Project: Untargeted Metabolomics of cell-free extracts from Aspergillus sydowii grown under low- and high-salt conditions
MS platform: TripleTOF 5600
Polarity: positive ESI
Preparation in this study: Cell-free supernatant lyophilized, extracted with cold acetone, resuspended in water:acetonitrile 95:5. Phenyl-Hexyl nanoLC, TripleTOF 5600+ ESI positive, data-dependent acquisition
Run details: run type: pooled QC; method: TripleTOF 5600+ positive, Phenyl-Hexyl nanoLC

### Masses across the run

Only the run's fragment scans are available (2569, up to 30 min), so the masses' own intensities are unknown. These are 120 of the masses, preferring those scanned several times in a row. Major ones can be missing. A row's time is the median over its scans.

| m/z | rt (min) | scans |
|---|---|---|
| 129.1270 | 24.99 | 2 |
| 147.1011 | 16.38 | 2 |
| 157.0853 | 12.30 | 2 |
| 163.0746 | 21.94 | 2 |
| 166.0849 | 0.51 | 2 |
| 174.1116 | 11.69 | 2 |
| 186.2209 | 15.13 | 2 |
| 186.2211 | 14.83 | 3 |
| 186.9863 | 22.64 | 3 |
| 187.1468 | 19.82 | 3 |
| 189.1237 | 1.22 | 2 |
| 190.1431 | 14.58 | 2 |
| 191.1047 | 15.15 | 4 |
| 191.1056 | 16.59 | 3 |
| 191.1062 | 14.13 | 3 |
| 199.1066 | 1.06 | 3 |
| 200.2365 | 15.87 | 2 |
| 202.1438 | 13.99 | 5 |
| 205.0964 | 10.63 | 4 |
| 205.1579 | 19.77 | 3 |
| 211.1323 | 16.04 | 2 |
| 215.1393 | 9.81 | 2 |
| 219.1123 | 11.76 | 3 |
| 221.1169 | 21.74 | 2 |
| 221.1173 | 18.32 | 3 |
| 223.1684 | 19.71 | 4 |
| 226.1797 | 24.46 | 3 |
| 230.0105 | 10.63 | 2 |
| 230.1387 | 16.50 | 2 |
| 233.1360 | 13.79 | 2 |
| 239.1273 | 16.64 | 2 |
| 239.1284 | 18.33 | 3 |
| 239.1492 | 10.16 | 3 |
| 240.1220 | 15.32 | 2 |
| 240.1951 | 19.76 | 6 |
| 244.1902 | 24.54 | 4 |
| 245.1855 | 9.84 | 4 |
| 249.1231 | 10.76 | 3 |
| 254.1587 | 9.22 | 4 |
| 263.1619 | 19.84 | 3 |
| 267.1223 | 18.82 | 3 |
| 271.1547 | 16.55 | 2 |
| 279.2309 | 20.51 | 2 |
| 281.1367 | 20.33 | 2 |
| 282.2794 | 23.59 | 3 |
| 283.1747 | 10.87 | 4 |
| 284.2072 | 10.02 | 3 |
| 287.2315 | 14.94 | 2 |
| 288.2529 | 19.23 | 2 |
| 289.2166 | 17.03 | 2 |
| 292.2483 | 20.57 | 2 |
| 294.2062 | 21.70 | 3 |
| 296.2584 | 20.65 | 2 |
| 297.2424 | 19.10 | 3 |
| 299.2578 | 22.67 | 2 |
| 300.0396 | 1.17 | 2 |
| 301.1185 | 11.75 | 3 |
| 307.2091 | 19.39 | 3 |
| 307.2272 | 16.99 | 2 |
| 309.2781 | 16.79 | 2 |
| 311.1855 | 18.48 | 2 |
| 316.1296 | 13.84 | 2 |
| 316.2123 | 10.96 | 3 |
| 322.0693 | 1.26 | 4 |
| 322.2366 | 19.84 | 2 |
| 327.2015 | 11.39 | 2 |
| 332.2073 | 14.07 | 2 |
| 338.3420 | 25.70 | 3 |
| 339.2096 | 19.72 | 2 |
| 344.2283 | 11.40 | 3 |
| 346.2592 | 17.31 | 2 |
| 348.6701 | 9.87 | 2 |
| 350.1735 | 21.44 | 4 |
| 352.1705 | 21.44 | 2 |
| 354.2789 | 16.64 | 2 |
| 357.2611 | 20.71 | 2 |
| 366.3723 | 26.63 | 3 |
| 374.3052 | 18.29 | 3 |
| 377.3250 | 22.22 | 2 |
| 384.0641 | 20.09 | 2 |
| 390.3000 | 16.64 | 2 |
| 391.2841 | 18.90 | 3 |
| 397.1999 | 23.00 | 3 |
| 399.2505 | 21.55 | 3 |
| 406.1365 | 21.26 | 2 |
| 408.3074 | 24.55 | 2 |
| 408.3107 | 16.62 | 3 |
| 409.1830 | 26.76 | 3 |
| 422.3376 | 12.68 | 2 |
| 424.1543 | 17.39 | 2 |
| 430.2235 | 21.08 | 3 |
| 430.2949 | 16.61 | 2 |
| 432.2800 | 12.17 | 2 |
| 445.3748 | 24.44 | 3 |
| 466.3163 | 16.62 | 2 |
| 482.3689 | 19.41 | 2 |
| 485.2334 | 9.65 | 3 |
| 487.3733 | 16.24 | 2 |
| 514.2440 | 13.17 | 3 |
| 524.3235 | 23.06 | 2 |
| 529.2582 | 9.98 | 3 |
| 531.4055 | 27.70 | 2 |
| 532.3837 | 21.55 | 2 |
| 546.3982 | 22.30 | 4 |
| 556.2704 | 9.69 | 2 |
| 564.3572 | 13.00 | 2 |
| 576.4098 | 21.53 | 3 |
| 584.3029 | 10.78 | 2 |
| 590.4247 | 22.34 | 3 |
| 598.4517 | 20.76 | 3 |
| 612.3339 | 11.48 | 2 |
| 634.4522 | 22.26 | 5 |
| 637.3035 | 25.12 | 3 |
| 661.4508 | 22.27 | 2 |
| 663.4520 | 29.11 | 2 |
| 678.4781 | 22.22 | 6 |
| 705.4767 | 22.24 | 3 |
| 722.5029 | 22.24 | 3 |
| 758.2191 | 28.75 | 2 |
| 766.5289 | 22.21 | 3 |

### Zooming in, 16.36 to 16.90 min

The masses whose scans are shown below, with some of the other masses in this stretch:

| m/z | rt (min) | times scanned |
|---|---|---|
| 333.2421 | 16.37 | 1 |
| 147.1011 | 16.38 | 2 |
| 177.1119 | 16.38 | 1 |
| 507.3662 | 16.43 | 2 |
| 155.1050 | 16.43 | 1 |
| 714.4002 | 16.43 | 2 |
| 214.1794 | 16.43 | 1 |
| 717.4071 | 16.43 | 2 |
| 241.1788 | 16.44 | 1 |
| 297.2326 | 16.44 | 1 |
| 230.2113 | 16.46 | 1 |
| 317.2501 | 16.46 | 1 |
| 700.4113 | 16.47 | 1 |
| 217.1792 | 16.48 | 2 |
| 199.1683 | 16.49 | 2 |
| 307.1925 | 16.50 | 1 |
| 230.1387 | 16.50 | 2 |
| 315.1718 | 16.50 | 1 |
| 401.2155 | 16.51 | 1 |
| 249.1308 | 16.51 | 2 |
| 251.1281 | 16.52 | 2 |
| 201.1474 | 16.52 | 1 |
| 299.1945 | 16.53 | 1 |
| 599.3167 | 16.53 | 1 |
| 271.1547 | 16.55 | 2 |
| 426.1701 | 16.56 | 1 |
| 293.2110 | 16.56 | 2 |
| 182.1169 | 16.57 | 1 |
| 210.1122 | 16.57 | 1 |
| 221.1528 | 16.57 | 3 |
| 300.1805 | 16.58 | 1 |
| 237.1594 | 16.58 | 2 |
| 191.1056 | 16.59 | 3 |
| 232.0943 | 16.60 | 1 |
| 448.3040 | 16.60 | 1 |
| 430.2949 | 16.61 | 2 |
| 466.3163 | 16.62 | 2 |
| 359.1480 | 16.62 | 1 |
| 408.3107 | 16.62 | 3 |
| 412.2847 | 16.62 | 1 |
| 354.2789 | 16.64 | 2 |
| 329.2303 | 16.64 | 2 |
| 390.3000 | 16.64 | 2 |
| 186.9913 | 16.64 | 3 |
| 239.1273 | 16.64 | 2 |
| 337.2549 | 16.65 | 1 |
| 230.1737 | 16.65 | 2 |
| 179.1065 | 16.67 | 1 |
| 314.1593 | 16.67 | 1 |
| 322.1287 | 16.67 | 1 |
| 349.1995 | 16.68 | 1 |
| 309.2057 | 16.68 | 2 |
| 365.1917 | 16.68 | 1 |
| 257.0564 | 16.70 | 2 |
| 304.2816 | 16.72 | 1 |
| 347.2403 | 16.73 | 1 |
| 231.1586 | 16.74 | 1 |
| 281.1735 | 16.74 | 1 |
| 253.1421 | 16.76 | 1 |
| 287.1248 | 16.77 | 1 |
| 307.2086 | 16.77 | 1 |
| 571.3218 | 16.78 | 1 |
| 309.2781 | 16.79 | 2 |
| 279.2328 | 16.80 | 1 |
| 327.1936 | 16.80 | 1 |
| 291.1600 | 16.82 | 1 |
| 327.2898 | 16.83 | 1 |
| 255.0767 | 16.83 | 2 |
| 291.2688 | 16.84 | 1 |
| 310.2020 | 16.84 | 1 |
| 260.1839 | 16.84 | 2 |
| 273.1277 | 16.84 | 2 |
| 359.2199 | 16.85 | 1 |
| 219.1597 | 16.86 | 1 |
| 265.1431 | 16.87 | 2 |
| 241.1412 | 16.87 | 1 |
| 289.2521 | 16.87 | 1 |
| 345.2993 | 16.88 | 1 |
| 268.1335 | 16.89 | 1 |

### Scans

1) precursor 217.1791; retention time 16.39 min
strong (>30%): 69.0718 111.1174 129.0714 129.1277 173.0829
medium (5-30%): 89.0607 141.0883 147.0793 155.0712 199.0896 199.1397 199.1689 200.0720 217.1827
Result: Ion C12H25O3+, likely [M+H]+ of C12H24O3; structure open.

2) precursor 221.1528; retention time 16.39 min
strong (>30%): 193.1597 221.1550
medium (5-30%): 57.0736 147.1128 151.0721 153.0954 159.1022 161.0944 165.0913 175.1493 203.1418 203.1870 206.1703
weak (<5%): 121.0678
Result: Ion C14H21O2+, likely [M+H]+ of C14H20O2; structure open. A better scan would help confirm this. Confidence 0.79.
Peaks:
m/z 165.0913 C10H13O2+ loss of C4H8
m/z 175.1493 C13H19+ loss of CH2O2
m/z 193.1597 C13H21O+ loss of CO
m/z 203.1418 C14H19O+ loss of H2O
m/z 221.1550 C14H21O2+ (precursor)

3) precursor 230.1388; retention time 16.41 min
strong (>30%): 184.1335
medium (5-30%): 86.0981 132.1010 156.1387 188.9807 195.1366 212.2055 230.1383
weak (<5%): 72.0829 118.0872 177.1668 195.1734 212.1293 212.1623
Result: Ion C11H20NO4+, likely [M+H]+ of C11H19NO4; structure open. Confidence 0.98. Class: Carboxylic acids and derivatives.
Peaks:
m/z 86.0981 C5H12N+
m/z 132.1010 C6H14NO2+ loss of C5H6O2
m/z 156.1387 C9H18NO+ loss of C2H2O3
m/z 184.1335 C10H18NO2+ loss of CH2O2
m/z 212.1293 C11H18NO3+ loss of H2O
m/z 230.1383 C11H20NO4+ (precursor)

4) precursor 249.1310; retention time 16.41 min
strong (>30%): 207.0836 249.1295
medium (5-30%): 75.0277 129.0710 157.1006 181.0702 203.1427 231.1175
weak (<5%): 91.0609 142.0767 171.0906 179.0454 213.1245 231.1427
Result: Tentative composition C15H21OS+. Confidence 0.83.
Peaks:
m/z 75.0277 C3H7S+
m/z 129.0710 C10H9+
m/z 157.1006 C12H13+ loss of C3H8OS
m/z 181.0702 C10H13OS+ loss of C5H8
m/z 203.1427 C14H19O+ loss of CH2S
m/z 207.0836 C12H15OS+ loss of C3H6
m/z 249.1295 C15H21OS+ (precursor)

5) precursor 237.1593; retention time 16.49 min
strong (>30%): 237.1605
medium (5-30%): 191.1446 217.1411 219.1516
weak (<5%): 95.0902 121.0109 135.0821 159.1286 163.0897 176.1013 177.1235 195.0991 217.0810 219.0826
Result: Tentative composition C13H21N2O2+.

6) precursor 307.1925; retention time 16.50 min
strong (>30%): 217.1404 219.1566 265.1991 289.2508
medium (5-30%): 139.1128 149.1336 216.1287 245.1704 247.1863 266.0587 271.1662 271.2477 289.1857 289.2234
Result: Neutral losses: C3H9NO2 to 216.1287. Low-mass fragments fit 149.1336 C11H17+. No confident formula. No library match.

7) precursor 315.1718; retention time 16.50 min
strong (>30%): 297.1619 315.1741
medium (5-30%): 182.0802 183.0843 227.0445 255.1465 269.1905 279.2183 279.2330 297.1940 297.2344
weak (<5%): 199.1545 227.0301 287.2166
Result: Tentative composition C23H23O+. The call may need more than this one scan.

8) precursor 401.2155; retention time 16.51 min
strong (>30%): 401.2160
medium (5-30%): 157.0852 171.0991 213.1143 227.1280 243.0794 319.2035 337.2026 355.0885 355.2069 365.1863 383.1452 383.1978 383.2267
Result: Neutral losses: CH2O2 + H2O to 337.2026. No confident formula. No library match.

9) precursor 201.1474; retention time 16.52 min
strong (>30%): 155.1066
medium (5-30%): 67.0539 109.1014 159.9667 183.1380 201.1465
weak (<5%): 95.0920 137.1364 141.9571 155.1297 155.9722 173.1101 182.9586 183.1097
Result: Ion C11H21O3+, likely [M+H]+ of C11H20O3; structure open. Confidence 0.94.
Peaks:
m/z 67.0539 C5H7+
m/z 109.1014 C8H13+ loss of C3H8O3
m/z 155.1066 C9H15O2+ loss of C2H6O
m/z 183.1380 C11H19O2+ loss of H2O

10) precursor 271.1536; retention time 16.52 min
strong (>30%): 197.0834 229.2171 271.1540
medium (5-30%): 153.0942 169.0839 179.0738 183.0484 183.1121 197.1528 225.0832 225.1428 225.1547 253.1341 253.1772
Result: Composition C14H23O5+; not identified further. A better scan would help confirm this.

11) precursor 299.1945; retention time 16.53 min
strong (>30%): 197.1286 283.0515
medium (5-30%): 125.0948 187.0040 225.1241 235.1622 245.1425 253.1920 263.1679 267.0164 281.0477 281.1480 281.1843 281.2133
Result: Composition C15H27N2O4+; not identified further. A better scan would help confirm this.

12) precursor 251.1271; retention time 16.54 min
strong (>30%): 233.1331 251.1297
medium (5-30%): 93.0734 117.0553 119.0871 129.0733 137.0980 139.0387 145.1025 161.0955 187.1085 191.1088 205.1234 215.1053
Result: Ion C14H19O4+, likely [M+H]+ of C14H18O4; structure open.

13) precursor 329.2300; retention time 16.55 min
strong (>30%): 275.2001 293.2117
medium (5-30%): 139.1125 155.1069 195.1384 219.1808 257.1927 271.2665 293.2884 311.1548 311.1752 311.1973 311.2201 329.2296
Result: Tentative composition C18H33O5+. Confidence 0.84.
Chance of each structure:
Phloionic acid, O=C(O)CCCCCCCC(O)C(O)CCCCCCCC(=O)O as [M+H-H2O]+, p=0.14
O=C(O)CCCCCCCC1OC1CCCCCCCC(=O)O as [M+H]+, p=0.03
none of these, p=0.83
Peaks:
m/z 139.1125 C9H15O+
m/z 155.1069 C9H15O2+
m/z 195.1384 C12H19O2+
m/z 257.1927 C18H25O+
m/z 275.2001 C18H27O2+ loss of 3 H2O
m/z 293.2117 C18H29O3+ loss of 2 H2O
m/z 311.2201 C18H31O4+ loss of H2O
m/z 329.2296 C18H33O5+ (precursor)

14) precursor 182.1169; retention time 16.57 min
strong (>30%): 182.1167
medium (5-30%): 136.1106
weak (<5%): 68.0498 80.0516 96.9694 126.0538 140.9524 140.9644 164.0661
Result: Composition C10H16NO2+; not identified further.

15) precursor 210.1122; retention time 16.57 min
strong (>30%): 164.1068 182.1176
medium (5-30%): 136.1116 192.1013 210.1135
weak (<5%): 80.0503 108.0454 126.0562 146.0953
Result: Ion C11H16NO3+, likely [M+H]+ of C11H15NO3; structure open. Confidence 0.75.
Peaks:
m/z 136.1116 C9H14N+ loss of C2H2O3
m/z 146.0953 C10H12N+ loss of CH2O2 + H2O
m/z 164.1068 C10H14NO+ loss of CH2O2
m/z 182.1176 C10H16NO2+ loss of CO
m/z 192.1013 C11H14NO2+ loss of H2O
m/z 210.1135 C11H16NO3+ (precursor)

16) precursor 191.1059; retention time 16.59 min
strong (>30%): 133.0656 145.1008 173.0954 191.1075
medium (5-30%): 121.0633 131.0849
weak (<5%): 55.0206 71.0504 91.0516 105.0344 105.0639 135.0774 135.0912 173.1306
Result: Ion C12H15O2+, likely [M+H]+ of C12H14O2; structure open. Confidence 0.95.
Peaks:
m/z 105.0344 C7H5O+ loss of C5H10O
m/z 131.0849 C10H11+ loss of C2H4O2
m/z 133.0656 C9H9O+ loss of C3H6O
m/z 145.1008 C11H13+ loss of CH2O2
m/z 173.0954 C12H13O+ loss of H2O
m/z 191.1075 C12H15O2+ (precursor)

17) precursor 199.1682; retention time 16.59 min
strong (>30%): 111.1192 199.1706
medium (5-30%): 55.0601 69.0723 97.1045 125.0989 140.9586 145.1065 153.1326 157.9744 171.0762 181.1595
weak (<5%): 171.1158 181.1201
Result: Composition C12H23O2+; not identified further. A better scan would help confirm this.

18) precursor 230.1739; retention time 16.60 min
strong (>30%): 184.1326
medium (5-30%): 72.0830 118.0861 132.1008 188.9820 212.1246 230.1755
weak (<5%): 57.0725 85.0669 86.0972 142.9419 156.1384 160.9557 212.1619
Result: Ion C12H24NO3+, likely [M+H]+ of C12H23NO3; structure open. Confidence 0.76. Class: Carboxylic acids and derivatives.
Peaks:
m/z 118.0861 C5H12NO2+
m/z 132.1008 C6H14NO2+ loss of C6H10O
m/z 184.1326 C10H18NO2+ loss of C2H6O
m/z 230.1755 C12H24NO3+ (precursor)

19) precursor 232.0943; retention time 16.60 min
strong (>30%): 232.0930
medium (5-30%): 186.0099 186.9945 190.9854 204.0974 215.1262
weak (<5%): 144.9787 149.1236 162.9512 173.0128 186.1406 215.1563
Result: Appears at about the same time as scan 15, and together they fit one molecule, C11H15NO3, as [M+H]+ there and [M+Na]+ here. That would make the ion C11H15NNaO3+.

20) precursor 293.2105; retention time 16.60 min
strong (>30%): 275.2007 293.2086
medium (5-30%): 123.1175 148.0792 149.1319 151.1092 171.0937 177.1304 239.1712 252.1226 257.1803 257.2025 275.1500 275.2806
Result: Ion C18H29O3+, likely [M+H]+ of C18H28O3; structure open. Confidence 0.82.
Peaks:
m/z 123.1175 C9H15+
m/z 149.1319 C11H17+
m/z 275.2007 C18H27O2+ loss of H2O
m/z 293.2086 C18H29O3+ (precursor)

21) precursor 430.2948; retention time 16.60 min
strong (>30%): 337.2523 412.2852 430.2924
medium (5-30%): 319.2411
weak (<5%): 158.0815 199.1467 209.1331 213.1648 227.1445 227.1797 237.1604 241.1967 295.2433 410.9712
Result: Composition C26H40NO4+; not identified further. Confidence 1.00. Class: Steroids and steroid derivatives.
Peaks:
m/z 319.2411 C24H31+
m/z 337.2523 C24H33O+ loss of C2H7NO3
m/z 412.2852 C26H38NO3+ loss of H2O
m/z 430.2924 C26H40NO4+ (precursor)

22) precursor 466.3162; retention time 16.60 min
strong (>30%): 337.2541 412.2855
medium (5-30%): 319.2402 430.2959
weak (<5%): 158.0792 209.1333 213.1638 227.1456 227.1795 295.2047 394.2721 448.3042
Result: glycocholic acid, C26H43NO6, [M+H]+, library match (level 2). SMILES CC(CCC(=O)NCC(=O)O)C1CCC2C3C(O)CC4CC(O)CCC4(C)C3CC(O)C12C. Class: Steroids and steroid derivatives.
Peaks:
m/z 209.1333 C16H17+
m/z 213.1638 C16H21+
m/z 227.1456 C16H19O+
m/z 319.2402 C24H31+
m/z 337.2541 C24H33O+
m/z 412.2855 C26H38NO3+ loss of 3 H2O
m/z 430.2959 C26H40NO4+ loss of 2 H2O

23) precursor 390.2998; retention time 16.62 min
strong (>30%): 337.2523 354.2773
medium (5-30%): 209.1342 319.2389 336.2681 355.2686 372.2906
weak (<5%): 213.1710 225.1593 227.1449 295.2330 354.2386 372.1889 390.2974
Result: Composition C24H40NO3+; not identified further. Confidence 1.00. Class: Steroids and steroid derivatives.
Peaks:
m/z 209.1342 C16H17+
m/z 336.2681 C24H34N+ loss of 3 H2O
m/z 337.2523 C24H33O+ loss of 2 H2O + NH3
m/z 354.2773 C24H36NO+ loss of 2 H2O
m/z 372.2906 C24H38NO2+ loss of H2O
m/z 390.2974 C24H40NO3+ (precursor)

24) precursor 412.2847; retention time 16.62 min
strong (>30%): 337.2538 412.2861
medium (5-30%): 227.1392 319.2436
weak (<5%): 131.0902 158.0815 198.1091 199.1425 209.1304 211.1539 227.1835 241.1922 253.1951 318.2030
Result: Composition C26H38NO3+; not identified further. May be an in-source fragment. Confidence 0.95.
Peaks:
m/z 158.0815 C7H12NO3+
m/z 253.1951 C19H25+
m/z 319.2436 C24H31+ loss of C2H7NO3
m/z 337.2538 C24H33O+ loss of C2H5NO2
m/z 412.2861 C26H38NO3+ (precursor)

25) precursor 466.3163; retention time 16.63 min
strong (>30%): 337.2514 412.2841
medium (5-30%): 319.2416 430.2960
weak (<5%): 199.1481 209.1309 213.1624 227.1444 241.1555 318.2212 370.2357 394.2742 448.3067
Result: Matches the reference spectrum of glycocholic acid. Formula C26H43NO6, ion [M+H]+, structure CC(CCC(=O)NCC(=O)O)C1CCC2C3C(O)CC4CC(O)CCC4(C)C3CC(O)C12C. Belongs to Lipids and lipid-like molecules > Steroids and steroid derivatives.
Peaks:
m/z 209.1309 C16H17+
m/z 213.1624 C16H21+
m/z 227.1444 C16H19O+
m/z 319.2416 C24H31+
m/z 337.2514 C24H33O+
m/z 412.2841 C26H38NO3+ loss of 3 H2O
m/z 430.2960 C26H40NO4+ loss of 2 H2O

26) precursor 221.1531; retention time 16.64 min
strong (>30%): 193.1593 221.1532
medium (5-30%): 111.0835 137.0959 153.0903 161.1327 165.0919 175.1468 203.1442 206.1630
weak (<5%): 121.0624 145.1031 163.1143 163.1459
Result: Ion C14H21O2+, likely [M+H]+ of C14H20O2; structure open. Confidence 0.93.
Chance of each structure for C14H20O2 [M+H]+:
2,6-Di-tert-butyl-1,4-benzoquinone, CC(C)(C)C1=CC(=O)C=C(C(C)(C)C)C1=O, p=0.15
3,5-Di-tert-butyl-o-benzoquinone, CC(C)(C)C1=CC(=O)C(=O)C(C(C)(C)C)=C1, p=0.11
CC(C)(C)C1=CC(=O)C(C(C)(C)C)=CC1=O, p=0.05
none of these, p=0.69
Peaks:
m/z 137.0959 C9H13O+ loss of C5H8O
m/z 145.1031 C11H13+ loss of C3H8O2
m/z 153.0903 C9H13O2+ loss of C5H8
m/z 161.1327 C12H17+ loss of C2H4O2
m/z 165.0919 C10H13O2+ loss of C4H8
m/z 175.1468 C13H19+ loss of CH2O2
m/z 193.1593 C13H21O+ loss of CO
m/z 203.1442 C14H19O+ loss of H2O
m/z 221.1532 C14H21O2+ (precursor)

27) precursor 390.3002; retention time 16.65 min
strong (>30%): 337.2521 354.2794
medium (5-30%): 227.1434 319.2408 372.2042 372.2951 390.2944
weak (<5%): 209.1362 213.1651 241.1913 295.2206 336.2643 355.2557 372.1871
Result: Composition C24H40NO3+; not identified further. Confidence 1.00. Class: Steroids and steroid derivatives.
Peaks:
m/z 213.1651 C16H21+
m/z 319.2408 C24H31+
m/z 337.2521 C24H33O+ loss of 2 H2O + NH3
m/z 354.2794 C24H36NO+ loss of 2 H2O

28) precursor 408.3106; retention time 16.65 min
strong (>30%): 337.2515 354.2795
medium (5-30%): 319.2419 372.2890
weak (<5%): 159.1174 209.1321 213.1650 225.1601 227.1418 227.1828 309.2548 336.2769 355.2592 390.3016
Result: [M+H]+ of C24H41NO4; best candidate, uncertain: CC(CCC(N)=O)C1CCC2C3C(O)CC4CC(O)CCC4(C)C3CC(O)C12C. Confidence 0.56. Class: Steroids and steroid derivatives.
Chance of each structure for C24H41NO4 [M+H]+:
CC(CCC(N)=O)C1CCC2C3C(O)CC4CC(O)CCC4(C)C3CC(O)C12C, p=0.56
CC(CCC(=O)O)C1CCC2C3C(O)CC4CC(N)CCC4(C)C3CC(O)C12C, p=0.06
none of these, p=0.38
Peaks:
m/z 209.1321 C16H17+
m/z 319.2419 C24H31+
m/z 337.2515 C24H33O+
m/z 354.2795 C24H36NO+ loss of 3 H2O
m/z 372.2890 C24H38NO2+ loss of 2 H2O

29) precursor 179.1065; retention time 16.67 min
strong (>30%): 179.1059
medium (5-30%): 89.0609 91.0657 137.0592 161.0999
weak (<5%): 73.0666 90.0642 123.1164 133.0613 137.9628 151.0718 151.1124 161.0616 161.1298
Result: Ion C11H15O2+, likely [M+H]+ of C11H14O2; structure open. Confidence 0.88.
Peaks:
m/z 73.0666 C4H9O+
m/z 123.1164 C9H15+ loss of C2O2
m/z 137.0592 C8H9O2+ loss of C3H6
m/z 151.1124 C10H15O+ loss of CO
m/z 179.1059 C11H15O2+ (precursor)

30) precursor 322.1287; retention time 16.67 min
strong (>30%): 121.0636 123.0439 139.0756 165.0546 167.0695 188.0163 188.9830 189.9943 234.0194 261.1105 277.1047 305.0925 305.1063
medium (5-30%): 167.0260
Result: Tentative composition C16H20NO6+.

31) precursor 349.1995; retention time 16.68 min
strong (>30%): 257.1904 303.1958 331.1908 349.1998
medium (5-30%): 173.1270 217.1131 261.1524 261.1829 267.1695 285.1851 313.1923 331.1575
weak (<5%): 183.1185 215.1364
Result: Ion C20H29O5+, likely [M+H]+ of C20H28O5; structure open. Confidence 0.89.
Chance of each structure for C20H28O5 [M+H]+:
Gibberellin A53, C=C1CC23CC1(O)CCC2C1(C)CCCC(C)(C(=O)O)C1C3C(=O)O, p=0.14
C=C1C(=O)OC23CCC4C(C)(C(=O)O)CCCC4(C)C2CCC1(O)C3, p=0.09
none of these, p=0.77
Peaks:
m/z 183.1185 C14H15+
m/z 257.1904 C18H25O+ loss of C2H4O4
m/z 261.1829 C17H25O2+ loss of C3H4O3
m/z 285.1851 C19H25O2+ loss of CH2O2 + H2O
m/z 303.1958 C19H27O3+ loss of CH2O2
m/z 331.1908 C20H27O4+ loss of H2O
m/z 349.1998 C20H29O5+ (precursor)

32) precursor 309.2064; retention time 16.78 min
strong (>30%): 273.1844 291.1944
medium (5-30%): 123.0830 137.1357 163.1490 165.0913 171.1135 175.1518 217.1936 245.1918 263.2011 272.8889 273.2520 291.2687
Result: Composition C18H29O4+; not identified further. Confidence 0.97.
Peaks:
m/z 163.1490 C12H19+
m/z 165.0913 C10H13O2+
m/z 217.1936 C16H25+ loss of C2H4O4
m/z 245.1918 C17H25O+ loss of CH2O2 + H2O
m/z 263.2011 C17H27O2+ loss of CH2O2
m/z 273.1844 C18H25O2+ loss of 2 H2O
m/z 291.1944 C18H27O3+ loss of H2O

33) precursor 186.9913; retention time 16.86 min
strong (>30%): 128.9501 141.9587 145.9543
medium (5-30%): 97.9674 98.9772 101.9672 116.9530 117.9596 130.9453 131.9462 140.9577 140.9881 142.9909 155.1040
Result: Reads as inorganic or metal-containing ion. Confidence 0.80.

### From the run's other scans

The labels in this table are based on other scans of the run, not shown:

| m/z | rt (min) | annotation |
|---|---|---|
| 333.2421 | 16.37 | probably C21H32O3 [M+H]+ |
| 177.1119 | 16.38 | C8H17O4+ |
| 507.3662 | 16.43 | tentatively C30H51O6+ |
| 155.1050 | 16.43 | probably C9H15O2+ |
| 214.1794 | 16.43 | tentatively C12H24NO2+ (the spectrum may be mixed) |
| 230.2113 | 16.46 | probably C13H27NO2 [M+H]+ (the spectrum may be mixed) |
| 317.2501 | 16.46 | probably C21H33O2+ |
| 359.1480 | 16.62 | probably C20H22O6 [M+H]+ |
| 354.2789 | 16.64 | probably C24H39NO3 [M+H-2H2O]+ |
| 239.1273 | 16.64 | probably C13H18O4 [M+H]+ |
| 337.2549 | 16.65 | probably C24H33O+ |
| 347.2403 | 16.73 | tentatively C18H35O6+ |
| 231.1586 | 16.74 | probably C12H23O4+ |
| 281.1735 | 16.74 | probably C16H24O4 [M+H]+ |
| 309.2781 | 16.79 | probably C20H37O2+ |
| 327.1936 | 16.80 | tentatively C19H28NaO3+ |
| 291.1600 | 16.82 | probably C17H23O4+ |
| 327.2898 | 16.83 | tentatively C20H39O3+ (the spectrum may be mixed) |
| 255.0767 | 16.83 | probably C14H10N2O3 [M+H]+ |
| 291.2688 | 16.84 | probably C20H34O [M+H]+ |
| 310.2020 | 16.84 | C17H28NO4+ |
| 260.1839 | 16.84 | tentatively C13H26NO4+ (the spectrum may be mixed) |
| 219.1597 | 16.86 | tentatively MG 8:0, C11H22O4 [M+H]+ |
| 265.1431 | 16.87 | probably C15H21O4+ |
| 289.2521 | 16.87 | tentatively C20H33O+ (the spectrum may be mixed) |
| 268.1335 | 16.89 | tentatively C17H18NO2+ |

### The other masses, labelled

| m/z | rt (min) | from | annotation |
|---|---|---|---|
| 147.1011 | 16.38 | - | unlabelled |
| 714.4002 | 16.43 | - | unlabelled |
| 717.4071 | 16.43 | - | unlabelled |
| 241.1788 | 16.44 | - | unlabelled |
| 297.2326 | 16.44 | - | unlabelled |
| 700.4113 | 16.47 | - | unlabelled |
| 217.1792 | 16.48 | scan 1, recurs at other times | probably C12H24O3 [M+H]+ (perhaps background, or a peak's tail) |
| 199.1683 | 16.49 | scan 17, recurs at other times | probably C12H23O2+ (perhaps background, or a peak's tail) |
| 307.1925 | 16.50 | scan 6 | unlabelled |
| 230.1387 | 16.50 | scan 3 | probably C11H19NO4 [M+H]+ |
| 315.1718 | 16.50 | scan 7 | tentatively C23H23O+ |
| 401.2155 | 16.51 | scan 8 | unlabelled |
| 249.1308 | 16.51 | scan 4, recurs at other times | tentatively C15H21OS+ (perhaps background, or a peak's tail) |
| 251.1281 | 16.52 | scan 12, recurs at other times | probably C14H18O4 [M+H]+ (perhaps background, or a peak's tail) |
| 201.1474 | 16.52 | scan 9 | probably C11H20O3 [M+H]+ |
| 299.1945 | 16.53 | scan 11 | probably C15H27N2O4+ |
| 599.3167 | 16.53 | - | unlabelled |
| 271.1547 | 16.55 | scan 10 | probably C14H23O5+ |
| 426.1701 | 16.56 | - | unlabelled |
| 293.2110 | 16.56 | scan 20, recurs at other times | probably C18H28O3 [M+H]+ (perhaps background, or a peak's tail) |
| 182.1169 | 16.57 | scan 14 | probably C10H16NO2+ |
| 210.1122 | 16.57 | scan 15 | probably C11H15NO3 [M+H]+ |
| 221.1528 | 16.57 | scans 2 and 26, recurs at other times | probably C14H20O2 [M+H]+ (perhaps background, or a peak's tail) |
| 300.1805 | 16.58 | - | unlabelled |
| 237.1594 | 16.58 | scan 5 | tentatively C13H21N2O2+ |
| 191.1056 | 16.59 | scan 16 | probably C12H14O2 [M+H]+ |
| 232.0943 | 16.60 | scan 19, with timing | probably [M+Na]+ of the molecule that gives 210.1122 (C11H15NO3) |
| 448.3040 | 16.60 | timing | probably [M+H-H2O]+ of the molecule that gives 466.3163 (putatively glycocholic acid) |
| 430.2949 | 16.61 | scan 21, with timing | probably [M+H-2H2O]+ of the molecule that gives 466.3163 (putatively glycocholic acid) |
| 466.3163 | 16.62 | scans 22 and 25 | putatively glycocholic acid, C26H43NO6 [M+H]+ |
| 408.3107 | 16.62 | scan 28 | tentatively CC(CCC(N)=O)C1CCC2C3C(O)CC4CC(O)CCC4(C)C3CC(O)C12C, C24H41NO4 [M+H]+ |
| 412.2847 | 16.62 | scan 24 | probably C26H38NO3+ |
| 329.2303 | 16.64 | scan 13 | tentatively C18H33O5+ |
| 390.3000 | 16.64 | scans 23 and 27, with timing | probably [M+H-H2O]+ of the molecule that gives 408.3107 (C24H41NO4) |
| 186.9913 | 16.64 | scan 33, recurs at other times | probably an inorganic or metal-containing ion (perhaps background, or a peak's tail) |
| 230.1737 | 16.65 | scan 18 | probably C12H23NO3 [M+H]+ |
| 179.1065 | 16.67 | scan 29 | probably C11H14O2 [M+H]+ |
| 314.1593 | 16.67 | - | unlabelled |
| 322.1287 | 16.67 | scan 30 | tentatively C16H20NO6+ |
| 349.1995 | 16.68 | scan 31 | probably C20H28O5 [M+H]+ |
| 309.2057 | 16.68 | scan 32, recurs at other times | C18H29O4+ (perhaps background, or a peak's tail) |
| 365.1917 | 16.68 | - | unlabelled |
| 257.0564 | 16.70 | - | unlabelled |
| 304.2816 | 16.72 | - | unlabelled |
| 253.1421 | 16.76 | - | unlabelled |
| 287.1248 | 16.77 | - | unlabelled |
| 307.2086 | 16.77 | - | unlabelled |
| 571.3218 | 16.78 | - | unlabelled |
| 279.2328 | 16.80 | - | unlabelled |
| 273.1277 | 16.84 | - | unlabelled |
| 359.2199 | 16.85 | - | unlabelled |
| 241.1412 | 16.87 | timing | probably [M+Na]+ of the molecule that gives 219.1597 (tentatively MG 8:0) |
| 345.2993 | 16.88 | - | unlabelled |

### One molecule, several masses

- At 16.57 min, 2 masses probably come from one molecule, C11H15NO3: 210.1122 [M+H]+ and 232.0943 [M+Na]+.
- At 16.62 min, 3 masses probably come from one molecule, putatively glycocholic acid (C26H43NO6): 466.3163 [M+H]+, 448.3040 [M+H-H2O]+ and 430.2949 [M+H-2H2O]+.
- At 16.62 min, 2 masses probably come from one molecule, tentatively CC(CCC(N)=O)C1CCC2C3C(O)CC4CC(O)CCC4(C)C3CC(O)C12C (C24H41NO4): 408.3107 [M+H]+ and 390.3000 [M+H-H2O]+.
- At 16.86 min, 2 masses probably come from one molecule, tentatively MG 8:0 (C11H22O4): 219.1597 [M+H]+ and 241.1412 [M+Na]+.